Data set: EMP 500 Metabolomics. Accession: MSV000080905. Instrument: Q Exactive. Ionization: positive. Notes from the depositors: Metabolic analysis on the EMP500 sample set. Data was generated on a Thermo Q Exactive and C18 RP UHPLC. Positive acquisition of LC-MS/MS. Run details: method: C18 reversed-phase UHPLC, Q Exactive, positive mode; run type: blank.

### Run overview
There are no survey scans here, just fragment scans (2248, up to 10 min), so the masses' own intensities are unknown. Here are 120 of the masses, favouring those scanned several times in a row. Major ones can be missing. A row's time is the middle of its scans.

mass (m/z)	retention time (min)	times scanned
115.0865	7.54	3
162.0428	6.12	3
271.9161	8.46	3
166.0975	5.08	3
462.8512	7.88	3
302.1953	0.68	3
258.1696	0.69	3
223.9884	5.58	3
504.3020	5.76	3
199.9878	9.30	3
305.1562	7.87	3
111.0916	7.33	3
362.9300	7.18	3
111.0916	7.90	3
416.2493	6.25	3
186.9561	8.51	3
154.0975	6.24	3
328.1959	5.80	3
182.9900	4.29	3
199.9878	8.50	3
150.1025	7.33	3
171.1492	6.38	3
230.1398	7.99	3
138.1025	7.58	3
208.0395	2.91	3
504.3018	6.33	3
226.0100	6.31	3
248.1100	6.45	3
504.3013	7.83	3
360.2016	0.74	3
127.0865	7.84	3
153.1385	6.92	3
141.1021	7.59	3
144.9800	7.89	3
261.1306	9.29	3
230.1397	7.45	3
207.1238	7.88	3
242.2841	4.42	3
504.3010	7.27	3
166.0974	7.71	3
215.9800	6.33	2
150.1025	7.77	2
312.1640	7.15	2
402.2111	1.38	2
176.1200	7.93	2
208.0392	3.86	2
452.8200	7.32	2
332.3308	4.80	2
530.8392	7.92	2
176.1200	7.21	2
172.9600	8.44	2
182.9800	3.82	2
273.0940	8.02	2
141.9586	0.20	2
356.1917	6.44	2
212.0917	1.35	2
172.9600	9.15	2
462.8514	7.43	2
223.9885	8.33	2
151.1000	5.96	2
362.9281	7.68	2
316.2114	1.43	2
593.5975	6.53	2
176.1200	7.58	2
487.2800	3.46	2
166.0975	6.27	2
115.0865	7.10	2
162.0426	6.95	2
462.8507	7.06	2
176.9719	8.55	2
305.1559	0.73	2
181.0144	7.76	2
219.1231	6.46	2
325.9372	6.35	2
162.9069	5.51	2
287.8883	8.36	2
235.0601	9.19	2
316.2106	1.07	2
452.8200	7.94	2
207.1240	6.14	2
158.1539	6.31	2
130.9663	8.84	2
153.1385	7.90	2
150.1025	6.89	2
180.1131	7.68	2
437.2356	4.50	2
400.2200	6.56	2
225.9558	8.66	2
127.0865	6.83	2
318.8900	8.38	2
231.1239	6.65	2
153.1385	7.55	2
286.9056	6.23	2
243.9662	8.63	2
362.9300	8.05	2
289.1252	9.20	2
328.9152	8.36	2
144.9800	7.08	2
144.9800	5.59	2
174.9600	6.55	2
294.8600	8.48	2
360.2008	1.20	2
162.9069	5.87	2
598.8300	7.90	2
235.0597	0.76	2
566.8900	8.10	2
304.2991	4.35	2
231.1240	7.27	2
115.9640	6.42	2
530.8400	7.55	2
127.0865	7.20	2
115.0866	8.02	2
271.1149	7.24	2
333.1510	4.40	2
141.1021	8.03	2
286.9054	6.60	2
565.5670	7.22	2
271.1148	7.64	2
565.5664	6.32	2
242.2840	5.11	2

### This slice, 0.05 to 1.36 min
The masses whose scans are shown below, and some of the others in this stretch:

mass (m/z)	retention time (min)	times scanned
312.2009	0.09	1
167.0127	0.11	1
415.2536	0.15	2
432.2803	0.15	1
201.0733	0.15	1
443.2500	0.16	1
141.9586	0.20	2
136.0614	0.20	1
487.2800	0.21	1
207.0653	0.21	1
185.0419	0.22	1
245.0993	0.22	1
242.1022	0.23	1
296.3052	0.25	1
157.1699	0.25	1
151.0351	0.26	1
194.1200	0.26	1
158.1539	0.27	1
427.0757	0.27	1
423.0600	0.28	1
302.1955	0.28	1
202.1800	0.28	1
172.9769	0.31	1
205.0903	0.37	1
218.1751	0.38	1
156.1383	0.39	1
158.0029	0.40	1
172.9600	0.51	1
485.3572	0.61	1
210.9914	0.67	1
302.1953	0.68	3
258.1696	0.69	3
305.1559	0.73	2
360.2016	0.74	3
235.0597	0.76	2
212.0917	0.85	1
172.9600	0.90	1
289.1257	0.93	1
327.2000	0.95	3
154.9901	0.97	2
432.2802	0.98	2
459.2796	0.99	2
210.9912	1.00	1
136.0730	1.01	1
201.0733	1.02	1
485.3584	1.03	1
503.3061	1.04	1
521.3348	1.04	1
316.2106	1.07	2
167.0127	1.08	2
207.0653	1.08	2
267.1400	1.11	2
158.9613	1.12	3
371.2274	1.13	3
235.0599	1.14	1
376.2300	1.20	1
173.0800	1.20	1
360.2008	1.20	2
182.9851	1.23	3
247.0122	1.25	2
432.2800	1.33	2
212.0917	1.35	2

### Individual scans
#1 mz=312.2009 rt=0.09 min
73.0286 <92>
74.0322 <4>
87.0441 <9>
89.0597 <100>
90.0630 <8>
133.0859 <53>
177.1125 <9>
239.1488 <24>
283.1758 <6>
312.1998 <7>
Small ions: 89.0597 C4H9O2+, 87.0441 C4H7O2+, 73.0286 C3H5O2+. Candidate ion formulas, none certain: C13H30NO7+, score 0.46. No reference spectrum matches.

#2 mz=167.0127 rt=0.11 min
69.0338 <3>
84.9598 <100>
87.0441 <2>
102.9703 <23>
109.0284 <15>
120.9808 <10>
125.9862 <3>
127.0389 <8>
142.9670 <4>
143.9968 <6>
Reads as calcium adduct ion (CaC5H7N2O2+). (p = 0.61)

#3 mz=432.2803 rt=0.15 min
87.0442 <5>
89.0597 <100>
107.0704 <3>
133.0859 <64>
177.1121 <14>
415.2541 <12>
[M+NH4]+ of C18H38O10, probably Nonaethylene glycol, OCCOCCOCCOCCOCCOCCOCCOCCOCCO. (p = 0.88).
Assigned peaks: 415.2541 C18H39O10+ | 177.1121 C8H17O4+ from *CCOCCOCCOCCO | 89.0597 C4H9O2+ from *CCOCCO | 87.0442 C4H7O2+
Candidates for C18H38O10 [M+NH4]+, with the chance of each: Nonaethylene glycol, OCCOCCOCCOCCOCCOCCOCCOCCOCCO (88%) | something else (12%)

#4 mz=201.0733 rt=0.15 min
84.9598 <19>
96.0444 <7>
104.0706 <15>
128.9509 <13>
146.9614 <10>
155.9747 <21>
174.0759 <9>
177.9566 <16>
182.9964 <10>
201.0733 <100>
Reads as inorganic or metal-containing ion. A better scan would help confirm this. (p = 0.78)

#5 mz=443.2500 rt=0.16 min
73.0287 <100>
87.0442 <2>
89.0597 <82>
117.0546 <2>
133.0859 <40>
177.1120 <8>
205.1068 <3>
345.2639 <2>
Likely formula C19H38O11 ([M+H]+, ion C19H39O11+). (p = 0.76).
Assigned peaks: 177.1120 C8H17O4+ | 89.0597 C4H9O2+ | 73.0287 C3H5O2+
Candidates for C19H38O11 [M+H]+, with the chance of each: O=COCCOCCOCCOCCOCCOCCOCCOCCOCCO (in silico) (17%) | O=C(O)CCOCCOCCOCCOCCOCCOCCOCCOCCO (5%) | something else (78%)

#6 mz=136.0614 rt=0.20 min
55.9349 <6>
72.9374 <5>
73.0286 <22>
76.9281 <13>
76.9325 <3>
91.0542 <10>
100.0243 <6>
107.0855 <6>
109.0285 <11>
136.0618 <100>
Composition C5H6N5+; not identified further. A better scan would help confirm this.

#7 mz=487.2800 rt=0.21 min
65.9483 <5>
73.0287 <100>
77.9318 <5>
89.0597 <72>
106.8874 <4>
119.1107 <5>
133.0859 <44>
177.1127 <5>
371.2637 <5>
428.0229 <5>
Small ions: 89.0597 C4H9O2+, 73.0287 C3H5O2+. Candidate ion formulas, none certain: C27H39N2O6+, score 0.41. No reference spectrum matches.

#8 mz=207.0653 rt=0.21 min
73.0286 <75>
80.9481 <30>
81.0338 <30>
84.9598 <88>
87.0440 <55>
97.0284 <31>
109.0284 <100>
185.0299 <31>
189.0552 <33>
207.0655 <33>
Likely formula C11H10O4 ([M+H]+, ion C11H11O4+). (p = 0.79).
Assigned peaks: 207.0655 C11H11O4+ precursor | 189.0552 C11H9O3+ | 109.0284 C6H5O2+ | 97.0284 C5H5O2+ | 87.0440 C4H7O2+ | 81.0338 C5H5O+ | 73.0286 C3H5O2+

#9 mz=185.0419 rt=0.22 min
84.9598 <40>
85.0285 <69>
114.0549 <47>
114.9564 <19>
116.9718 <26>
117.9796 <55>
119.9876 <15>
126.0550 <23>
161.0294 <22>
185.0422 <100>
Ion formula probably C6H10NaO5+. A better scan would help confirm this. Much of the strong signal is not assigned to this ion.

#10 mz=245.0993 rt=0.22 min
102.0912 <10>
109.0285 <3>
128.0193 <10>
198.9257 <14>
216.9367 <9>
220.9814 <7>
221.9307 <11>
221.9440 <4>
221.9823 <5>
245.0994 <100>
Composition C9H18NaO6+; not identified further. This ion alone may not settle the call.

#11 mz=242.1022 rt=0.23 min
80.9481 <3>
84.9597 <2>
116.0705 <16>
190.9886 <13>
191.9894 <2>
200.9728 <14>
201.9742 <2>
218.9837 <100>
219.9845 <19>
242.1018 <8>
Ion formula probably C11H16NO5+. This ion alone may not settle the call. Much of the strong signal is not assigned to this ion.

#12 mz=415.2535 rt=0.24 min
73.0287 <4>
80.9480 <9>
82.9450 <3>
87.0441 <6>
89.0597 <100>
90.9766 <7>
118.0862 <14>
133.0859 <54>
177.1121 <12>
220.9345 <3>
[M+H]+ of C18H38O10; best candidate, uncertain: Nonaethylene glycol, OCCOCCOCCOCCOCCOCCOCCOCCOCCO. (p = 0.65). Likely class: Organooxygen compounds.
Assigned peaks: 177.1121 C8H17O4+ | 89.0597 C4H9O2+ | 87.0441 C4H7O2+ | 73.0287 C3H5O2+
Candidates for C18H38O10 [M+H]+, with the chance of each: Nonaethylene glycol, OCCOCCOCCOCCOCCOCCOCCOCCOCCO (65%) | something else (35%)

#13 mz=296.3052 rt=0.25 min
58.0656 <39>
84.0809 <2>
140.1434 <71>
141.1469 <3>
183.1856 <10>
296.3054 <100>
Ion formula probably C18H38N3+. (p = 0.68).
Assigned peaks: 296.3054 C18H38N3+ precursor | 183.1856 C11H23N2+ | 140.1434 C9H18N+ | 58.0656 C3H8N+

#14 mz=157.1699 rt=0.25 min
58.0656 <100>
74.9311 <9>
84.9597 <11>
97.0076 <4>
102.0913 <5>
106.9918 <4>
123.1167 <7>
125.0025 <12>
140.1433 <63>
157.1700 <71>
[M+H]+ of C9H20N2; best candidate, uncertain: 4-Amino-2,2,6,6-tetramethylpyridine, CC1(C)CC(N)CC(C)(C)N1. (p = 0.66).
Assigned peaks: 157.1700 C9H21N2+ precursor | 140.1433 C9H18N+ | 58.0656 C3H8N+
Candidates for C9H20N2 [M+H]+, with the chance of each: 4-Amino-2,2,6,6-tetramethylpyridine, CC1(C)CC(N)CC(C)(C)N1 (66%) | something else (34%)

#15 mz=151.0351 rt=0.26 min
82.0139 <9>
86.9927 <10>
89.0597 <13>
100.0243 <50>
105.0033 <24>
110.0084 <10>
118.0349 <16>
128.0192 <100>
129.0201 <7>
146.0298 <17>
Reads as magnesium adduct ion (MgC5H7N2O2+). (p = 0.79)

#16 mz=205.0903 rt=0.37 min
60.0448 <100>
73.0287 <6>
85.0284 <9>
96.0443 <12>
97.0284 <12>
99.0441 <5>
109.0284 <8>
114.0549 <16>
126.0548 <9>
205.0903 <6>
Likely formula C8H15NO6 ([M+H-H2O]+, ion C8H14NO5+). What was isolated is the M+1 isotope of that ion. (p = 0.71)

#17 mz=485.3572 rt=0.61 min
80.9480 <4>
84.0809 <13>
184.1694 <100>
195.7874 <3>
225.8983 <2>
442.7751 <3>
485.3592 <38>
Ion formula probably C26H49N2O6+. (p = 0.52).
Assigned peaks: 485.3592 C26H49N2O6+ precursor | 184.1694 C11H22NO+ | 84.0809 C5H10N+
Candidates for C26H48N2O6 [M+H]+, with the chance of each: CC(C)C1CC(OC(=O)CCC(=O)OC2CC(C(C)C)N(O)C(C(C)C)C2)CC(C(C)C)N1O (20%) | CCON1C(C)(C)CC(OC(=O)CCC(=O)OC2CC(C)(C)N(OCC)C(C)(C)C2)CC1(C)C (6%) | CC(O)N1C(C)(C)CC(OC(=O)CCC(=O)OC2CC(C)(C)N(C(C)O)C(C)(C)C2)CC1(C)C (6%) | CC1(C)CC(OC(=O)CCC(=O)OC2CC(C)(C)N(CCO)C(C)(C)C2)CC(C)(C)N1CCO (4%) | something else (64%)

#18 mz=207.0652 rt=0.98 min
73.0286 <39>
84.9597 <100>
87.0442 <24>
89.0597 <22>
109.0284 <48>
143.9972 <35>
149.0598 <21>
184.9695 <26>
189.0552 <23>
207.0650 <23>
Composition C11H11O4+; not identified further. A better scan would help confirm this.

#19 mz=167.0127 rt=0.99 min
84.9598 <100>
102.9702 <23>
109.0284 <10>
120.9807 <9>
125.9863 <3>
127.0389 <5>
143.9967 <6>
Reads as calcium adduct ion (CaC5H7N2O2+). (p = 0.61)

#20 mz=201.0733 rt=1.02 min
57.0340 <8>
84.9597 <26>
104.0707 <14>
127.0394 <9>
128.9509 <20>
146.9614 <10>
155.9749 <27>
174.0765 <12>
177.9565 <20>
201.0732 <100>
Reads as inorganic or metal-containing ion. A better scan would help confirm this. (p = 0.78)

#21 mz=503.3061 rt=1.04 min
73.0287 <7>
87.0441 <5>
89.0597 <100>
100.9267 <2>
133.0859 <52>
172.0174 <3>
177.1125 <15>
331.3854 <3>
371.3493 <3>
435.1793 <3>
[M+H]+ of C22H46O12; best candidate, uncertain: undecaethylene glycol, OCCOCCOCCOCCOCCOCCOCCOCCOCCOCCOCCO. (p = 0.67). Likely class: Organooxygen compounds.
Assigned peaks: 177.1125 C8H17O4+ | 89.0597 C4H9O2+ | 87.0441 C4H7O2+ | 73.0287 C3H5O2+
Candidates for C22H46O12 [M+H]+, with the chance of each: undecaethylene glycol, OCCOCCOCCOCCOCCOCCOCCOCCOCCOCCOCCO (67%) | something else (33%)

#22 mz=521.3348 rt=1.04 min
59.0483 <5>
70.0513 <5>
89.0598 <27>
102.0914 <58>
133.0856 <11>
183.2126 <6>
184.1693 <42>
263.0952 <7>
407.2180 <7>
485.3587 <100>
Precursor loses HCl to 485.3587. Small ions: 89.0598 C4H9O2+. Formula: undetermined. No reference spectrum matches.

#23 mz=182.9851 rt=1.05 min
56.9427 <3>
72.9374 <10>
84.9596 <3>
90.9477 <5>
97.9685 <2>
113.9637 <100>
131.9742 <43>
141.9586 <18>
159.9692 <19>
Reads as inorganic or metal-containing ion. (p = 0.80)

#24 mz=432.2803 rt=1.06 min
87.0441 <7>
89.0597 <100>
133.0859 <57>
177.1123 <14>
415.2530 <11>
[M+NH4]+ of C18H38O10, probably Nonaethylene glycol, OCCOCCOCCOCCOCCOCCOCCOCCOCCO. (p = 0.88).
Assigned peaks: 415.2530 C18H39O10+ | 177.1123 C8H17O4+ from *CCOCCOCCOCCO | 89.0597 C4H9O2+ from *CCOCCO | 87.0441 C4H7O2+
Candidates for C18H38O10 [M+NH4]+, with the chance of each: Nonaethylene glycol, OCCOCCOCCOCCOCCOCCOCCOCCOCCO (88%) | something else (12%)

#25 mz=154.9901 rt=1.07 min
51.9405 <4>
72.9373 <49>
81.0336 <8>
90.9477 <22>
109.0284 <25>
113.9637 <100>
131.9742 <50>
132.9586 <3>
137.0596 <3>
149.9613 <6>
Reads as inorganic or metal-containing ion. (p = 0.80)

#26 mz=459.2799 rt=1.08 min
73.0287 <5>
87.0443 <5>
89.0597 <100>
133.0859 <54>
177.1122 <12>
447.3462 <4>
[M+H]+ of C20H42O11; best candidate, uncertain: decaethylene glycol, OCCOCCOCCOCCOCCOCCOCCOCCOCCOCCO. (p = 0.67). Likely class: Organooxygen compounds.
Assigned peaks: 177.1122 C8H17O4+ | 89.0597 C4H9O2+ | 87.0443 C4H7O2+ | 73.0287 C3H5O2+
Candidates for C20H42O11 [M+H]+, with the chance of each: decaethylene glycol, OCCOCCOCCOCCOCCOCCOCCOCCOCCOCCO (67%) | something else (33%)

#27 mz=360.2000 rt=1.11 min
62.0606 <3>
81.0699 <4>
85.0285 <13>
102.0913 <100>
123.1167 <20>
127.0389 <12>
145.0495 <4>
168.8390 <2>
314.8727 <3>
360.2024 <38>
Likely formula C17H29NO7 ([M+H]+, ion C17H30NO7+). A better scan would help confirm this. (p = 0.75).
Assigned peaks: 360.2024 C17H30NO7+ precursor | 145.0495 C6H9O4+ | 127.0389 C6H7O3+ | 123.1167 C9H15+ | 102.0913 C5H12NO+ | 85.0285 C4H5O2+
Candidates for C17H29NO7 [M+H]+, with the chance of each: CC1(C)CC(OC(=O)CC(CC(=O)O)C(=O)O)CC(C)(C)N1CCO (in silico) (10%) | something else (90%)

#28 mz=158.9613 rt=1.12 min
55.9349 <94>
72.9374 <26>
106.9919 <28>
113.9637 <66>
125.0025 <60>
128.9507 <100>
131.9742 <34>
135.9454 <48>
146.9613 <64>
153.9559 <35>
Reads as salt cluster ion. (p = 0.80)

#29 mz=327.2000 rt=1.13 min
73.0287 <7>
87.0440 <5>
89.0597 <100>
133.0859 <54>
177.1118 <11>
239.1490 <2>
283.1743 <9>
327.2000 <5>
[M+H]+ of C14H30O8, probably heptaethylene glycol, OCCOCCOCCOCCOCCOCCOCCO. (p = 0.74). Likely class: Organooxygen compounds.
Assigned peaks: 327.2000 C14H31O8+ precursor | 283.1743 C12H27O7+ | 177.1118 C8H17O4+ from *CCOCCOCCOCCO | 89.0597 C4H9O2+ from *CCOCCO | 87.0440 C4H7O2+ | 73.0287 C3H5O2+
Candidates for C14H30O8 [M+H]+, with the chance of each: heptaethylene glycol, OCCOCCOCCOCCOCCOCCOCCO (74%) | something else (26%)

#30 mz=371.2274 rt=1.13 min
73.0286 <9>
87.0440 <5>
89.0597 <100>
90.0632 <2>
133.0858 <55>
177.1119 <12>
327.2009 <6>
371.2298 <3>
[M+H]+ of C16H34O9, probably Octaethylene glycol, OCCOCCOCCOCCOCCOCCOCCOCCO. (p = 0.73). Likely class: Organooxygen compounds.
Assigned peaks: 371.2298 C16H35O9+ precursor | 327.2009 C14H31O8+ | 177.1119 C8H17O4+ from *CCOCCOCCOCCO | 89.0597 C4H9O2+ from *CCOCCO | 87.0440 C4H7O2+ | 73.0286 C3H5O2+
Candidates for C16H34O9 [M+H]+, with the chance of each: Octaethylene glycol, OCCOCCOCCOCCOCCOCCOCCOCCO (73%) | something else (27%)

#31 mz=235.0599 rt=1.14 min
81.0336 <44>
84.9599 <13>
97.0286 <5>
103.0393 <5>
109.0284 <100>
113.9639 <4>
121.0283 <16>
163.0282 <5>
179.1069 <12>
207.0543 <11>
[M+H]+ of C12H10O5; a weak lead is Cirsiumaldehyde, O=Cc1ccc(COCc2ccc(C=O)o2)o1 or something close to it. (p = 0.59).
Assigned peaks: 121.0283 C7H5O2+ | 109.0284 C6H5O2+ | 103.0393 C4H7O3+ | 97.0286 C5H5O2+ | 81.0336 C5H5O+
Candidates for C12H10O5 [M+H]+, with the chance of each: Cirsiumaldehyde, O=Cc1ccc(COCc2ccc(C=O)o2)o1 (29%) | something else (71%)

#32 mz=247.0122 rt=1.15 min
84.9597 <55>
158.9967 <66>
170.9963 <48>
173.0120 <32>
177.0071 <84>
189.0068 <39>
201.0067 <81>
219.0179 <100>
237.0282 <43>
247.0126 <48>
Reads as metal adduct ion. (p = 0.87)

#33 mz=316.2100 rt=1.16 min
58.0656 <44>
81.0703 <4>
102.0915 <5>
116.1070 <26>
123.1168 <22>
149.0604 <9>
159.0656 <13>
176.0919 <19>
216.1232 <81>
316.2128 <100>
[M+H]+ of C16H29NO5; best candidate, uncertain: COC(=O)CCC(=O)OCCN1C(C)(C)CC(O)CC1(C)C. (p = 0.63).
Assigned peaks: 316.2128 C16H30NO5+ precursor | 216.1232 C10H18NO4+ | 176.0919 C7H14NO4+ | 159.0656 C7H11O4+ | 149.0604 C9H9O2+ | 123.1168 C9H15+ | 116.1070 C6H14NO+ | 102.0915 C5H12NO+ | 81.0703 C6H9+ | 58.0656 C3H8N+
Candidates for C16H29NO5 [M+H]+, with the chance of each: COC(=O)CCC(=O)OCCN1C(C)(C)CC(O)CC1(C)C (63%) | C=C(CC(=O)OC)OOCCN1C(C)(C)CC(O)CC1(C)C (7%) | COC(=O)CCC(=O)OCCN1C(C)(C)CCC(O)C1(C)C (3%) | something else (27%)

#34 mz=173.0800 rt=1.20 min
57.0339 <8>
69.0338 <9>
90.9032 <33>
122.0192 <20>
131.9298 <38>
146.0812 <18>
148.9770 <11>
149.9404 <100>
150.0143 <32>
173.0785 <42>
Ion formula probably C8H13O4+. A better scan would help confirm this. Much of the strong signal is not assigned to this ion.

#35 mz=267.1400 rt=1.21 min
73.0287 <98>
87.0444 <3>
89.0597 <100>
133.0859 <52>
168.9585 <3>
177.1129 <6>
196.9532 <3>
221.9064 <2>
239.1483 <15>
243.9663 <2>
Small ions: 89.0597 C4H9O2+, 73.0287 C3H5O2+. Formula: undetermined. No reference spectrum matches.

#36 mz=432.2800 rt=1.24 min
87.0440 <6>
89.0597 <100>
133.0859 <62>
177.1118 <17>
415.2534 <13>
[M+NH4]+ of C18H38O10, probably Nonaethylene glycol, OCCOCCOCCOCCOCCOCCOCCOCCOCCO. (p = 0.88). Likely class: Organooxygen compounds.
Assigned peaks: 415.2534 C18H39O10+ | 177.1118 C8H17O4+ from *CCOCCOCCOCCO | 89.0597 C4H9O2+ from *CCOCCO | 87.0440 C4H7O2+
Candidates for C18H38O10 [M+NH4]+, with the chance of each: Nonaethylene glycol, OCCOCCOCCOCCOCCOCCOCCOCCOCCO (88%) | something else (12%)

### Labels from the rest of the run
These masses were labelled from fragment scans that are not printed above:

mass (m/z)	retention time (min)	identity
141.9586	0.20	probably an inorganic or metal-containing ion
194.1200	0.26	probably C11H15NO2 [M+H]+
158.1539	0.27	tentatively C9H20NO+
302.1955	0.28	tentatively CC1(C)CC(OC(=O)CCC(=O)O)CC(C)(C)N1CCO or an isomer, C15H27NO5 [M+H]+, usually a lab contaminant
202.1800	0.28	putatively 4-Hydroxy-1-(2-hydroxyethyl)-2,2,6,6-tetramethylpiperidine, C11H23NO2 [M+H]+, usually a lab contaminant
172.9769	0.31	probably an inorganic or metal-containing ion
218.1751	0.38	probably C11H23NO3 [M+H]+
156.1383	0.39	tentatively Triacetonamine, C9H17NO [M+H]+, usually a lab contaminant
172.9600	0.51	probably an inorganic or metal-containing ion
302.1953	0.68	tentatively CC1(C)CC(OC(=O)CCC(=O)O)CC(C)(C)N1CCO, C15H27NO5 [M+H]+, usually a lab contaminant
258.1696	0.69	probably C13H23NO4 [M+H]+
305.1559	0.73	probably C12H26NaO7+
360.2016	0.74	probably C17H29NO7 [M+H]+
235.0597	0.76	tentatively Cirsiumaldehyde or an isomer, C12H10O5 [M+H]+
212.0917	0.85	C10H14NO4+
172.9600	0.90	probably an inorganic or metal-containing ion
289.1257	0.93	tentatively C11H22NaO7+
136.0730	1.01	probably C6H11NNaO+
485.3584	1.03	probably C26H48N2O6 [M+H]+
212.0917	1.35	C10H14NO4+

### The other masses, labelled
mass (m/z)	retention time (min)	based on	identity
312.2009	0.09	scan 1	no label
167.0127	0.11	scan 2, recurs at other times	probably a calcium adduct ion (perhaps background, or a peak's tail)
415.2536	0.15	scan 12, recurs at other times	tentatively Nonaethylene glycol, C18H38O10 [M+H]+, usually a lab contaminant (perhaps background, or a peak's tail)
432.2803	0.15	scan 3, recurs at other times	likely Nonaethylene glycol, C18H38O10 [M+NH4]+, usually a lab contaminant (perhaps background, or a peak's tail)
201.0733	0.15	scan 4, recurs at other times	probably an inorganic or metal-containing ion (perhaps background, or a peak's tail)
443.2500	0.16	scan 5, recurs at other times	probably C19H38O11 [M+H]+ (perhaps background, or a peak's tail)
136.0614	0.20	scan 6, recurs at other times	probably C5H6N5+ (perhaps background, or a peak's tail)
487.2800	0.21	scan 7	no label
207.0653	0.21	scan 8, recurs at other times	probably C11H10O4 [M+H]+ (perhaps background, or a peak's tail)
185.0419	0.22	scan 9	tentatively C6H10NaO5+ (the spectrum may be mixed)
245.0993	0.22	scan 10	probably C9H18NaO6+
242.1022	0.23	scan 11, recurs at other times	tentatively C11H16NO5+ (the spectrum may be mixed) (perhaps background, or a peak's tail)
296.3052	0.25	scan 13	tentatively C18H38N3+
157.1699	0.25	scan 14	tentatively 4-Amino-2,2,6,6-tetramethylpyridine, C9H20N2 [M+H]+, usually a lab contaminant
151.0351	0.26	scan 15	probably a magnesium adduct ion
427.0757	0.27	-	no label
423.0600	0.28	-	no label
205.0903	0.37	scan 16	perhaps an isotope peak of C8H14NO5+
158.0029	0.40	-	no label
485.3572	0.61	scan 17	tentatively C26H49N2O6+
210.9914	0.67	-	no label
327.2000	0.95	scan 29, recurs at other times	likely heptaethylene glycol, C14H30O8 [M+H]+, usually a lab contaminant (perhaps background, or a peak's tail)
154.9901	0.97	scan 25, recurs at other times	probably an inorganic or metal-containing ion (perhaps background, or a peak's tail)
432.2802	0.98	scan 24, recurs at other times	likely Nonaethylene glycol, C18H38O10 [M+NH4]+, usually a lab contaminant (perhaps background, or a peak's tail)
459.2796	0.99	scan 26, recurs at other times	tentatively decaethylene glycol, C20H42O11 [M+H]+, usually a lab contaminant (perhaps background, or a peak's tail)
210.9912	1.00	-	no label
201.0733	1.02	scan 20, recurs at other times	probably an inorganic or metal-containing ion (perhaps background, or a peak's tail)
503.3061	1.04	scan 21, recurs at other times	tentatively undecaethylene glycol, C22H46O12 [M+H]+, usually a lab contaminant (perhaps background, or a peak's tail)
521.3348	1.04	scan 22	no label
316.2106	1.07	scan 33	tentatively COC(=O)CCC(=O)OCCN1C(C)(C)CC(O)CC1(C)C, C16H29NO5 [M+H]+, usually a lab contaminant
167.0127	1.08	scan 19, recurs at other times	probably a calcium adduct ion (perhaps background, or a peak's tail)
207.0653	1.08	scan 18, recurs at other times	probably C11H11O4+ (perhaps background, or a peak's tail)
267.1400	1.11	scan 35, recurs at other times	no label (perhaps background, or a peak's tail)
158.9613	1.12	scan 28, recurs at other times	probably a salt cluster ion (perhaps background, or a peak's tail)
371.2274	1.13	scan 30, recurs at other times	likely Octaethylene glycol, C16H34O9 [M+H]+, usually a lab contaminant (perhaps background, or a peak's tail)
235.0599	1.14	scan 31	tentatively Cirsiumaldehyde or an isomer, C12H10O5 [M+H]+
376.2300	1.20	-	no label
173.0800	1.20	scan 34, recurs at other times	tentatively C8H13O4+ (the spectrum may be mixed) (perhaps background, or a peak's tail)
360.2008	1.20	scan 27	probably C17H29NO7 [M+H]+
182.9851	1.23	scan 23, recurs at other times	probably an inorganic or metal-containing ion (perhaps background, or a peak's tail)
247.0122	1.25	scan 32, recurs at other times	probably a metal adduct ion (perhaps background, or a peak's tail)
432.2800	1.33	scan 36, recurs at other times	likely Nonaethylene glycol, C18H38O10 [M+NH4]+, usually a lab contaminant (perhaps background, or a peak's tail)